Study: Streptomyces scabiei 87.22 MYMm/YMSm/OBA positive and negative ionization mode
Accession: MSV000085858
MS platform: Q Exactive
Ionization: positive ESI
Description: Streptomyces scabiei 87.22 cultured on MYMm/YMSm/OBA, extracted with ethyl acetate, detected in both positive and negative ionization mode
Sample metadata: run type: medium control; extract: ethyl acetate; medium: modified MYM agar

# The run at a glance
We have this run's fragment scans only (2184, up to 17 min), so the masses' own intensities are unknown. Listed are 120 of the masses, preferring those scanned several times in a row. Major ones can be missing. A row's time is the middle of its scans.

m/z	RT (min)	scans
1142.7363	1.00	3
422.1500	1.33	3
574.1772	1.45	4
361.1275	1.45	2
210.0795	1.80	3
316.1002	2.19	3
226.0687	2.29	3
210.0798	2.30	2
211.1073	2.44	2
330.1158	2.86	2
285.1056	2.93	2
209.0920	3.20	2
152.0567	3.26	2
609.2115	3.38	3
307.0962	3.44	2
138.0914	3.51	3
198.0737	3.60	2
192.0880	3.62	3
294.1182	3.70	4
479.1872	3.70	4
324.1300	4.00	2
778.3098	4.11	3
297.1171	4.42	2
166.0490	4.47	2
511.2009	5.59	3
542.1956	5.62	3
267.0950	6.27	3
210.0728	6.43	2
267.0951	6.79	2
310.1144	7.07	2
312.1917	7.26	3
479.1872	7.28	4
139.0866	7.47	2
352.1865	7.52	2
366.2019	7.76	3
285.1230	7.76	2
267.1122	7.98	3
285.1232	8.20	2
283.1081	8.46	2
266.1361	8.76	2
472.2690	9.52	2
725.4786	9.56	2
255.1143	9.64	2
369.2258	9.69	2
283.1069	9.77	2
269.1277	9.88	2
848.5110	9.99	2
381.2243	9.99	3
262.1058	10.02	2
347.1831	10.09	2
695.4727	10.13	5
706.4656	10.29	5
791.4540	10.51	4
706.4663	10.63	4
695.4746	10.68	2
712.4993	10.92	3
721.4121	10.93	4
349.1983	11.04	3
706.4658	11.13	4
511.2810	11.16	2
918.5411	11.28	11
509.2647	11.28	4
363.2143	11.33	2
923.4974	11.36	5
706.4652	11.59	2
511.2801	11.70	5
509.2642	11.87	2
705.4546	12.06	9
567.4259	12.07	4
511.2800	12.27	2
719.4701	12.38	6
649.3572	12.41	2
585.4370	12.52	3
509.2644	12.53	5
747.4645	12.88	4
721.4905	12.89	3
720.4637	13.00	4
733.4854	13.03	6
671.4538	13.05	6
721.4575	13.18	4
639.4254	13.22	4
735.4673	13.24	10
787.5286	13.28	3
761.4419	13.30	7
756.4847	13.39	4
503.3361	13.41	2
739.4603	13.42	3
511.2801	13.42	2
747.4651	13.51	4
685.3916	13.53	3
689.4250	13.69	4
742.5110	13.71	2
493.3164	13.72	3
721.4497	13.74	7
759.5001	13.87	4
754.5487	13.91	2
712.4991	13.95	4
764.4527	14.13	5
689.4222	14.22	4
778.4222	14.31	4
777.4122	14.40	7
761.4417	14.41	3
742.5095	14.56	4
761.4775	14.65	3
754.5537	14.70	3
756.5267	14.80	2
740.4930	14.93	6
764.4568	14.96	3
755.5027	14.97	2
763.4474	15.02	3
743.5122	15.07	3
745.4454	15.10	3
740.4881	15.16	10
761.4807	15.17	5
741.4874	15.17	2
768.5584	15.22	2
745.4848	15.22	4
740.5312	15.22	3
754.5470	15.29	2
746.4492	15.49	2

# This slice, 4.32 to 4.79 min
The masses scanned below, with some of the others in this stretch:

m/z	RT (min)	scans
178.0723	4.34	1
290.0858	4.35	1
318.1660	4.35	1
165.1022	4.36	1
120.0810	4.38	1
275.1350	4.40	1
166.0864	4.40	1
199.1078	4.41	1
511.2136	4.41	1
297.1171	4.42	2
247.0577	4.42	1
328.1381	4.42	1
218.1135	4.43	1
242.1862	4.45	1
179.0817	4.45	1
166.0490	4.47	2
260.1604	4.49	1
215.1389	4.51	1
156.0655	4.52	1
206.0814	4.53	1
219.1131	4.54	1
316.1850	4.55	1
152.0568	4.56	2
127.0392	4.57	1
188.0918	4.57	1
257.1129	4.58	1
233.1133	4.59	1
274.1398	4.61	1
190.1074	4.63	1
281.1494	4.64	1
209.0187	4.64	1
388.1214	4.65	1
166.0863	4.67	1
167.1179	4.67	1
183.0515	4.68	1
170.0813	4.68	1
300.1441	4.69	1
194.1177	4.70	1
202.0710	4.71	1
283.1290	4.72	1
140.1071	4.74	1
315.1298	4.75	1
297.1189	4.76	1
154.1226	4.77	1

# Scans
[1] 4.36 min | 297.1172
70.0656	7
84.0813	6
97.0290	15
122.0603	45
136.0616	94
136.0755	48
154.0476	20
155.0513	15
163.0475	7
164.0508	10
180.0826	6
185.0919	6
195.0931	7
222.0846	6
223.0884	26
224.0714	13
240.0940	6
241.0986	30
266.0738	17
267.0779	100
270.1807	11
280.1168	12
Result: Composition C10H18N4NaO5+; not identified further. Another ion of the same compound would help confirm this.

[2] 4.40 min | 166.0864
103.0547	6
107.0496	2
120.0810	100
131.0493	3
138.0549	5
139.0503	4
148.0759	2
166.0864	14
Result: Composition C9H12NO2+; not identified further. Estimated probability 1.00. Class: Carboxylic acids and derivatives.
Peak formulas, by exact mass:
166.0864: C9H12NO2+ (precursor)
138.0549: C7H8NO2+ (C2H4 lost)
120.0810: C8H10N+ (CH2O2 lost)
103.0547: C8H7+ (CH5NO2 lost)

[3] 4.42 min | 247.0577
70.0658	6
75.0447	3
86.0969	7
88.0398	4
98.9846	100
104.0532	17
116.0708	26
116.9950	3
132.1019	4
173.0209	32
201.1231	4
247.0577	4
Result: [M+H]+ of C6H15O8P; best candidate, uncertain: glycero-3-phospho-(1'-glycerol), O=P(O)(OCC(O)CO)OCC(O)CO. Estimated probability 0.59.
Peak formulas, by exact mass:
247.0577: C6H16O8P+ (precursor)
173.0209: C3H10O6P+ (C3H6O2 lost)
98.9846: H4O4P+
Structure candidates for C6H15O8P [M+H]+, most likely first:
glycero-3-phospho-(1'-glycerol), O=P(O)(OCC(O)CO)OCC(O)CO, p=0.59
bis(1,3-dihydroxypropan-2-yl) hydrogen phosphate, O=P(O)(OC(CO)CO)OC(CO)CO, p=0.05
O=P(O)(OCC(O)CO)OC(CO)CO, p=0.04
not listed, p=0.32

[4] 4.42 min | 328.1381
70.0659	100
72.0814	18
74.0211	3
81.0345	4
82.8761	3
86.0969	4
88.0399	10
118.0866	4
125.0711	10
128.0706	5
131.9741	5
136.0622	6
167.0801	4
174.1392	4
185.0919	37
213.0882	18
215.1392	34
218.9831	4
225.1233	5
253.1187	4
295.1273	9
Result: Small ions: 136.0622 C5H6N5+, 125.0711 C6H9N2O+, 88.0399 C3H6NO2+, 72.0814 C4H10N+.

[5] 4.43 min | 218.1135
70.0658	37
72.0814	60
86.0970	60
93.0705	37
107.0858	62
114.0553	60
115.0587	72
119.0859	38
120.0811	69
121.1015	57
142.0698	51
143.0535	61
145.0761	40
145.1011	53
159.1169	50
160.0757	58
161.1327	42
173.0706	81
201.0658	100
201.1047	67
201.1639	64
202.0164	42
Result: Composition C8H16N3O4+; not identified further. This scan alone may not settle the call. Much of the strong signal is not assigned to this ion.

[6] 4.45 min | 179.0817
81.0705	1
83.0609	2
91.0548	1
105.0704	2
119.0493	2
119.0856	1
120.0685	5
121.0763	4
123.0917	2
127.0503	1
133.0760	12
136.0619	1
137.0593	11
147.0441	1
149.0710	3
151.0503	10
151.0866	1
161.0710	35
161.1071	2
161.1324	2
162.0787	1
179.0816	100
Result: Composition C9H11N2O2+; not identified further. Estimated probability 0.99.
Peak formulas, by exact mass:
179.0816: C9H11N2O2+ (precursor)
161.0710: C9H9N2O+ (H2O lost)
151.0503: C7H7N2O2+ (C2H4 lost)
149.0710: C8H9N2O+ (CH2O lost)
137.0593: C8H9O2+ (CH2N2 lost)
133.0760: C8H9N2+ (CH2O2 lost)
123.0917: C7H11N2+ (C2O2 lost)
121.0763: C7H9N2+ (C2H2O2 lost)
120.0685: C7H8N2+•
119.0493: C8H7O+ (CH4N2O lost)
105.0704: C8H9+ (CH2N2O2 lost)
83.0609: C4H7N2+ (C5H4O2 lost)

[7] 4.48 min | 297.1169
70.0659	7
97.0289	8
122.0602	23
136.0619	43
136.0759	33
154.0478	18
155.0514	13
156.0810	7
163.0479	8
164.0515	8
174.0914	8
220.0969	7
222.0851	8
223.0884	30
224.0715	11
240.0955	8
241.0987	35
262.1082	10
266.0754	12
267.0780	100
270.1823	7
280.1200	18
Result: Composition C10H18N4NaO5+; not identified further. Another ion of the same compound would help confirm this. Much of the strong signal is not assigned to this ion.

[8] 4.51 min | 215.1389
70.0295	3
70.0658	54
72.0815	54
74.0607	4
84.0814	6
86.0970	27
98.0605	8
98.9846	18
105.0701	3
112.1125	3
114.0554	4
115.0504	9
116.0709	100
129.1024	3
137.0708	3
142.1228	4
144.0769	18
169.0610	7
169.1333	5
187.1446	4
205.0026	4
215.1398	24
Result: [M+H]+ of C10H18N2O3; a weak lead is Valylproline, CC(C)C(N)C(=O)N1CCCC1C(=O)O or something close to it. Estimated probability 0.50.
Peak formulas, by exact mass:
215.1398: C10H19N2O3+ (precursor)
187.1446: C9H19N2O2+ (CO lost)
169.1333: C9H17N2O+ (CH2O2 lost)
142.1228: C8H16NO+ (C2H3NO2 lost)
116.0709: C5H10NO2+ (C5H9NO lost)
115.0504: C4H7N2O2+
114.0554: C5H8NO2+
98.0605: C5H8NO+
86.0970: C5H12N+
84.0814: C5H10N+
72.0815: C4H10N+
70.0658: C4H8N+
Structure candidates for C10H18N2O3 [M+H]+, most likely first:
Valylproline, CC(C)C(N)C(=O)N1CCCC1C(=O)O, p=0.35
not listed, p=0.65

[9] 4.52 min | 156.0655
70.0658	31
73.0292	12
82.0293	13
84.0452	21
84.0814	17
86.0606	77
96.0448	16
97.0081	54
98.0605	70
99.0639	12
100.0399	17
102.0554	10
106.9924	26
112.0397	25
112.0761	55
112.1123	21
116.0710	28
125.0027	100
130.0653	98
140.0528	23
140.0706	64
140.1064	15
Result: Composition C7H10NO3+; not identified further.

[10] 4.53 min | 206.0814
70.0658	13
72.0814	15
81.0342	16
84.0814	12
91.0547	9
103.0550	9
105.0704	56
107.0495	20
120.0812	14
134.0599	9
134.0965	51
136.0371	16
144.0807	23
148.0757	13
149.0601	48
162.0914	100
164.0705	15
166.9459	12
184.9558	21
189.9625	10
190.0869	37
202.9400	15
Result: Ion formula probably C11H12NO3+. Estimated probability 0.78.
Peak formulas, by exact mass:
164.0705: C9H10NO2+ (C2H2O lost)
162.0914: C10H12NO+ (CO2 lost)
149.0601: C9H9O2+ (C2H3NO lost)
148.0757: C9H10NO+ (C2H2O2 lost)
144.0807: C10H10N+ (CH2O3 lost)
134.0965: C9H12N+ (C2O3 lost)
134.0599: C8H8NO+ (C3H4O2 lost)
120.0812: C8H10N+ (C3H2O3 lost)
107.0495: C7H7O+ (C4H5NO2 lost)
105.0704: C8H9+
103.0550: C8H7+
91.0547: C7H7+
81.0342: C5H5O+
70.0658: C4H8N+

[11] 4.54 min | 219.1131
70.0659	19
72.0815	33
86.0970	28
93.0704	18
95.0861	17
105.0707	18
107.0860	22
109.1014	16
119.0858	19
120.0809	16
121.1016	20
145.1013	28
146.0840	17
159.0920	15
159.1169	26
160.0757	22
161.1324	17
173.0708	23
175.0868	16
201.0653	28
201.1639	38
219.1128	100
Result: Ion formula probably C12H15N2O2+. Another ion of the same compound would help confirm this. Estimated probability 0.56.
Peak formulas, by exact mass:
219.1128: C12H15N2O2+ (precursor)
175.0868: C10H11N2O+ (C2H4O lost)
173.0708: C10H9N2O+ (C2H6O lost)
160.0757: C10H10NO+ (C2H5NO lost)
159.0920: C10H11N2+ (C2H4O2 lost)
146.0840: C9H10N2+•
145.1013: C11H13+ (CH2N2O2 lost)
121.1016: C9H13+ (C3H2N2O2 lost)
120.0809: C8H10N+ (C4H5NO2 lost)
119.0858: C9H11+
109.1014: C8H13+
107.0860: C8H11+
105.0707: C8H9+
95.0861: C7H11+
93.0704: C7H9+
72.0815: C4H10N+
70.0659: C4H8N+

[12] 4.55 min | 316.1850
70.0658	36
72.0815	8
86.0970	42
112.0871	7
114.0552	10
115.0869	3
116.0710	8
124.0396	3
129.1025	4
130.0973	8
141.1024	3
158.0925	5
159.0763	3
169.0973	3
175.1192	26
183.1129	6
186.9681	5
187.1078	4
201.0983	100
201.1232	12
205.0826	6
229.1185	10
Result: Small ions: 130.0973 C5H12N3O+, 116.0710 C5H10NO2+, 114.0552 C5H8NO2+, 112.0871 C5H10N3+, 86.0970 C5H12N+.

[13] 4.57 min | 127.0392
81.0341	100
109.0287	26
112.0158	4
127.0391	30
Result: Composition C6H7O3+; not identified further. Estimated probability 1.00.
Peak formulas, by exact mass:
127.0391: C6H7O3+ (precursor)
109.0287: C6H5O2+ (H2O lost)
81.0341: C5H5O+ (CH2O2 lost)

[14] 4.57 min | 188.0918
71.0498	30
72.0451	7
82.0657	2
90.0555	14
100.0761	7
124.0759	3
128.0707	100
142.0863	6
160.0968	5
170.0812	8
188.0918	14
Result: C8H14NO4+; most likely C8H13NO4 as [M+H]+. No structure assigned. Estimated probability 0.75.
Peak formulas, by exact mass:
188.0918: C8H14NO4+ (precursor)
170.0812: C8H12NO3+ (H2O lost)
160.0968: C7H14NO3+ (CO lost)
142.0863: C7H12NO2+ (CH2O2 lost)
128.0707: C6H10NO2+ (C2H4O2 lost)
100.0761: C5H10NO+ (C3H4O3 lost)
90.0555: C3H8NO2+ (C5H6O2 lost)
72.0451: C3H6NO+
71.0498: C4H7O+

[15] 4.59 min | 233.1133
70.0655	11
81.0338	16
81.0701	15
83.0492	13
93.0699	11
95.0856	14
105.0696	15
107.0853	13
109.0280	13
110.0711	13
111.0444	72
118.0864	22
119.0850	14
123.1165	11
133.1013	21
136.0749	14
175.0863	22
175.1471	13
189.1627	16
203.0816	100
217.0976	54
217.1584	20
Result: Composition C9H17N2O5+; not identified further. This scan alone may not settle the call. Much of the strong signal is not assigned to this ion.

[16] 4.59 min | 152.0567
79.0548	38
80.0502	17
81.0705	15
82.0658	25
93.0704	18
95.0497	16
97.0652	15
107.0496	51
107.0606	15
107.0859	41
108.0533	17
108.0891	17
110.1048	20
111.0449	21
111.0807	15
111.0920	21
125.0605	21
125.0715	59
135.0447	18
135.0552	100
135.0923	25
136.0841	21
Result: Ion formula probably C5H6N5O+. Much of the strong signal is not assigned to this ion.

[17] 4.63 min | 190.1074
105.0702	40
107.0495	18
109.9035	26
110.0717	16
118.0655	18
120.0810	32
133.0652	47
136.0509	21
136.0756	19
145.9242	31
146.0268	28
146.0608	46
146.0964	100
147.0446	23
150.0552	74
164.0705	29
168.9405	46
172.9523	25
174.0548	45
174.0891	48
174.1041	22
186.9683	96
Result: Precursor loses 3 H2O to 136.0756. Small ions: 110.0717 C5H8N3+.

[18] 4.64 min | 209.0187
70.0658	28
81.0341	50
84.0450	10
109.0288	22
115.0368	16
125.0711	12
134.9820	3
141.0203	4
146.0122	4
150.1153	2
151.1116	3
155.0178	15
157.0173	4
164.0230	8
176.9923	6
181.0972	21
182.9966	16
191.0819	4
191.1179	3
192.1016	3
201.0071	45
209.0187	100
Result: Precursor loses CH4O to 176.9923. Small ions: 109.0288 C6H5O2+, 84.0450 C4H6NO+.

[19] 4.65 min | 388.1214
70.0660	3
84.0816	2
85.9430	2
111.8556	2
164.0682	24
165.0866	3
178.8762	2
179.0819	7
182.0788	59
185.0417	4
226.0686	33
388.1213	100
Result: C14H23NNaO10+; most likely C14H23NO10 as [M+Na]+. No structure assigned. Estimated probability 0.89.
Peak formulas, by exact mass:
388.1213: C14H23NNaO10+ (precursor)
226.0686: C8H13NNaO5+
185.0417: C6H10NaO5+
182.0788: C7H13NNaO3+
164.0682: C7H11NNaO2+
70.0660: C4H8N+

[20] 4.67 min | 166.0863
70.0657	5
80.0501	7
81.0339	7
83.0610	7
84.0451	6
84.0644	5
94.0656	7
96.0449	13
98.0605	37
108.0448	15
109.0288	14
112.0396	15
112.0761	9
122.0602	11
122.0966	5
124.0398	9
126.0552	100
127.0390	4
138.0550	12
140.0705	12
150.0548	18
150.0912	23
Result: Composition C9H12NO2+; not identified further. Estimated probability 0.99.
Peak formulas, by exact mass:
150.0548: C8H8NO2+ (CH4 lost)
140.0705: C7H10NO2+ (C2H2 lost)
138.0550: C7H8NO2+ (C2H4 lost)
126.0552: C6H8NO2+ (C3H4 lost)
124.0398: C6H6NO2+ (C3H6 lost)
122.0966: C8H12N+ (CO2 lost)
122.0602: C7H8NO+ (C2H4O lost)
112.0761: C6H10NO+ (C3H2O lost)
112.0396: C5H6NO2+ (C4H6 lost)
109.0288: C6H5O2+ (C3H7N lost)
108.0448: C6H6NO+ (C3H6O lost)
98.0605: C5H8NO+ (C4H4O lost)
96.0449: C5H6NO+ (C4H6O lost)
94.0656: C6H8N+ (C3H4O2 lost)
84.0451: C4H6NO+ (C5H6O lost)
81.0339: C5H5O+ (C4H7NO lost)
80.0501: C5H6N+ (C4H6O2 lost)
70.0657: C4H8N+ (C5H4O2 lost)

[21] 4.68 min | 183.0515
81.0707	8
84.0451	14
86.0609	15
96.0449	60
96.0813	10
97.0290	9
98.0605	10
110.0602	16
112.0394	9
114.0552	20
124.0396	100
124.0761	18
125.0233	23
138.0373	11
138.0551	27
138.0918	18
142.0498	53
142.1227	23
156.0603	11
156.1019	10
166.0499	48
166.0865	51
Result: Ion formula probably C6H7N4O3+. This scan alone may not settle the call.

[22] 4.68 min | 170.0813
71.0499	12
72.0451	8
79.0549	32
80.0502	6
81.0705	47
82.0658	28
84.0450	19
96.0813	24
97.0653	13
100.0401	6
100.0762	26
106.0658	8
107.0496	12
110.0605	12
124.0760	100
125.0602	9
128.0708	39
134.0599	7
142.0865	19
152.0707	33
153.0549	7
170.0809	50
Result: Composition C8H12NO3+; not identified further. Estimated probability 0.98.
Peak formulas, by exact mass:
170.0809: C8H12NO3+ (precursor)
153.0549: C8H9O3+ (NH3 lost)
152.0707: C8H10NO2+ (H2O lost)
142.0865: C7H12NO2+ (CO lost)
134.0599: C8H8NO+ (2 H2O lost)
128.0708: C6H10NO2+ (C2H2O lost)
125.0602: C7H9O2+ (CH3NO lost)
124.0760: C7H10NO+ (CH2O2 lost)
110.0605: C6H8NO+ (C2H4O2 lost)
107.0496: C7H7O+ (CH5NO2 lost)
106.0658: C7H8N+ (CH2O2 + H2O lost)
100.0762: C5H10NO+ (C3H2O2 lost)
100.0401: C4H6NO2+ (C4H6O lost)
97.0653: C6H9O+ (C2H3NO2 lost)
96.0813: C6H10N+ (C2H2O3 lost)
84.0450: C4H6NO+ (C4H6O2 lost)
82.0658: C5H8N+ (C3H4O3 lost)
81.0705: C6H9+ (C2H3NO3 lost)
80.0502: C5H6N+ (C3H6O3 lost)
79.0549: C6H7+ (C2H5NO3 lost)
72.0451: C3H6NO+ (C5H6O2 lost)
71.0499: C4H7O+ (C4H5NO2 lost)

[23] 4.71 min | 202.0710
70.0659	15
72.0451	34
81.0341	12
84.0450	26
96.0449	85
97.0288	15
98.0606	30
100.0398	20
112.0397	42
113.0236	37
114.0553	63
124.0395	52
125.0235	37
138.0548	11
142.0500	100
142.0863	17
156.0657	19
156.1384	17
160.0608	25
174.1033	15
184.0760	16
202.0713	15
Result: Composition C8H12NO5+; not identified further. Estimated probability 1.00.
Peak formulas, by exact mass:
202.0713: C8H12NO5+ (precursor)
160.0608: C6H10NO4+ (C2H2O lost)
156.0657: C7H10NO3+ (CH2O2 lost)
142.0500: C6H8NO3+ (C2H4O2 lost)
138.0548: C7H8NO2+ (CH2O2 + H2O lost)
125.0235: C6H5O3+ (C2H7NO2 lost)
124.0395: C6H6NO2+ (C2H6O3 lost)
114.0553: C5H8NO2+ (C3H4O3 lost)
113.0236: C5H5O3+ (C3H7NO2 lost)
112.0397: C5H6NO2+ (C3H6O3 lost)
100.0398: C4H6NO2+
98.0606: C5H8NO+
97.0288: C5H5O2+
96.0449: C5H6NO+
84.0450: C4H6NO+
81.0341: C5H5O+
72.0451: C3H6NO+
70.0659: C4H8N+
Structure candidates, most likely first:
CC(=O)NC1C(=O)OC(CO)C(O)C1O as [M+H-H2O]+, p=0.22
CC(=O)NC1=CC(O)C(CO)OC1=O as [M+H]+, p=0.12
CC(=O)NC1C2OCC(O2)C2OC12O as [M+H]+, p=0.05
not listed, p=0.61

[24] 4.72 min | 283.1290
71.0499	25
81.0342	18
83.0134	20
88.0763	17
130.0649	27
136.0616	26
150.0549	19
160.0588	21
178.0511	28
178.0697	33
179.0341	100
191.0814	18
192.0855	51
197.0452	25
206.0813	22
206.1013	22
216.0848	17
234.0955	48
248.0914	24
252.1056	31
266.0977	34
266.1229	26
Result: Precursor loses H2O + NH3 to 248.0914. Small ions: 136.0616 C5H6N5+, 130.0649 C9H8N+, 88.0763 C4H10NO+, 83.0134 C4H3O2+.

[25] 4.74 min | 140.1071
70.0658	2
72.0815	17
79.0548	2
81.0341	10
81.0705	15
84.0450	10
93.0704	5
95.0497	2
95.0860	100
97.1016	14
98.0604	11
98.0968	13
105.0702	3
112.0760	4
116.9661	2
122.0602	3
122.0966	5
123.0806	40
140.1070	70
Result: Composition C8H14NO+; not identified further. Estimated probability 1.00.
Peak formulas, by exact mass:
140.1070: C8H14NO+ (precursor)
123.0806: C8H11O+ (NH3 lost)
122.0966: C8H12N+ (H2O lost)
112.0760: C6H10NO+ (C2H4 lost)
98.0968: C6H12N+ (C2H2O lost)
98.0604: C5H8NO+ (C3H6 lost)
97.1016: C7H13+ (HNCO lost)
95.0860: C7H11+ (CH3NO lost)
93.0704: C7H9+ (CH5NO lost)
84.0450: C4H6NO+ (C4H8 lost)
81.0705: C6H9+ (C2H5NO lost)
81.0341: C5H5O+ (C3H9N lost)
72.0815: C4H10N+ (C4H4O lost)

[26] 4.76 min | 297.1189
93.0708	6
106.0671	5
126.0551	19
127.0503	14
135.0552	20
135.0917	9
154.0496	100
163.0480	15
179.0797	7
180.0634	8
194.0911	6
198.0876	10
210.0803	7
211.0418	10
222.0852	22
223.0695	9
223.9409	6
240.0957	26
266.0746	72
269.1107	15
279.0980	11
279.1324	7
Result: Small ions: 154.0496 C7H8NO3+, 135.0917 C8H11N2+, 135.0552 C7H7N2O+, 127.0503 C5H7N2O2+, 126.0551 C6H8NO2+.

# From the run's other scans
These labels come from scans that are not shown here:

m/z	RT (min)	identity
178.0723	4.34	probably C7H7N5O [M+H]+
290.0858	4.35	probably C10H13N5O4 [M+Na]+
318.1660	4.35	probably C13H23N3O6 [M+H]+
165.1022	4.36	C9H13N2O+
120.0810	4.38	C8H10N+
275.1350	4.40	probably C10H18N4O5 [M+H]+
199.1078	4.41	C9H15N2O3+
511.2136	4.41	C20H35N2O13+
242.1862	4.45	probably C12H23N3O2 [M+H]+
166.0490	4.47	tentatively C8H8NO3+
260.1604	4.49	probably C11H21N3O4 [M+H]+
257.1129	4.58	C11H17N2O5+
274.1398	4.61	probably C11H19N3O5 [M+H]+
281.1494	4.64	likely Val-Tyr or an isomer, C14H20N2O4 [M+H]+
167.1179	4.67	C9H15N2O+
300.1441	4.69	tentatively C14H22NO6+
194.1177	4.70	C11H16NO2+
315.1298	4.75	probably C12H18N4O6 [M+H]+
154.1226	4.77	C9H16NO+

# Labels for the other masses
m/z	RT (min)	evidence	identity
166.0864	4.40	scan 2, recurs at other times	C9H12NO2+ (perhaps background, or a peak's tail)
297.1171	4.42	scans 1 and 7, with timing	probably [M+Na]+ of the molecule that gives 275.1350 (C10H18N4O5)
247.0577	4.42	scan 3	tentatively glycero-3-phospho-(1'-glycerol), C6H15O8P [M+H]+
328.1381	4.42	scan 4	unlabelled
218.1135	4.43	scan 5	probably C8H16N3O4+ (the spectrum may be mixed)
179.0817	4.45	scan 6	C9H11N2O2+
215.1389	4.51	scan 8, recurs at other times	tentatively Valylproline or an isomer, C10H18N2O3 [M+H]+ (perhaps background, or a peak's tail)
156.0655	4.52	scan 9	probably C7H10NO3+
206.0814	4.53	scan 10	tentatively C11H12NO3+
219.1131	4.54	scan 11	tentatively C12H15N2O2+
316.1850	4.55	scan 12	unlabelled
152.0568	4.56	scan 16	tentatively C5H6N5O+ (the spectrum may be mixed)
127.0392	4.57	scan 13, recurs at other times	C6H7O3+ (perhaps background, or a peak's tail)
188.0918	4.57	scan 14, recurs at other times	probably C8H13NO4 [M+H]+ (perhaps background, or a peak's tail)
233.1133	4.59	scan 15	probably C9H17N2O5+ (the spectrum may be mixed)
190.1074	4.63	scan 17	unlabelled
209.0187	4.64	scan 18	unlabelled
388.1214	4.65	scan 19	probably C14H23NO10 [M+Na]+
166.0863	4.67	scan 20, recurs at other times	C9H12NO2+ (perhaps background, or a peak's tail)
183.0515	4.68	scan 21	tentatively C6H7N4O3+
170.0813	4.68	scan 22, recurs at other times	C8H12NO3+ (perhaps background, or a peak's tail)
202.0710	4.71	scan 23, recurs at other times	C8H12NO5+ (perhaps background, or a peak's tail)
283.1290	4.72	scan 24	unlabelled
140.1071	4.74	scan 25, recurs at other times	C8H14NO+ (perhaps background, or a peak's tail)
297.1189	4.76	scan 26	unlabelled

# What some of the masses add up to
- At 4.40 min, 2 masses probably come from one molecule, C10H18N4O5: 275.1350 [M+H]+ and 297.1171 [M+Na]+.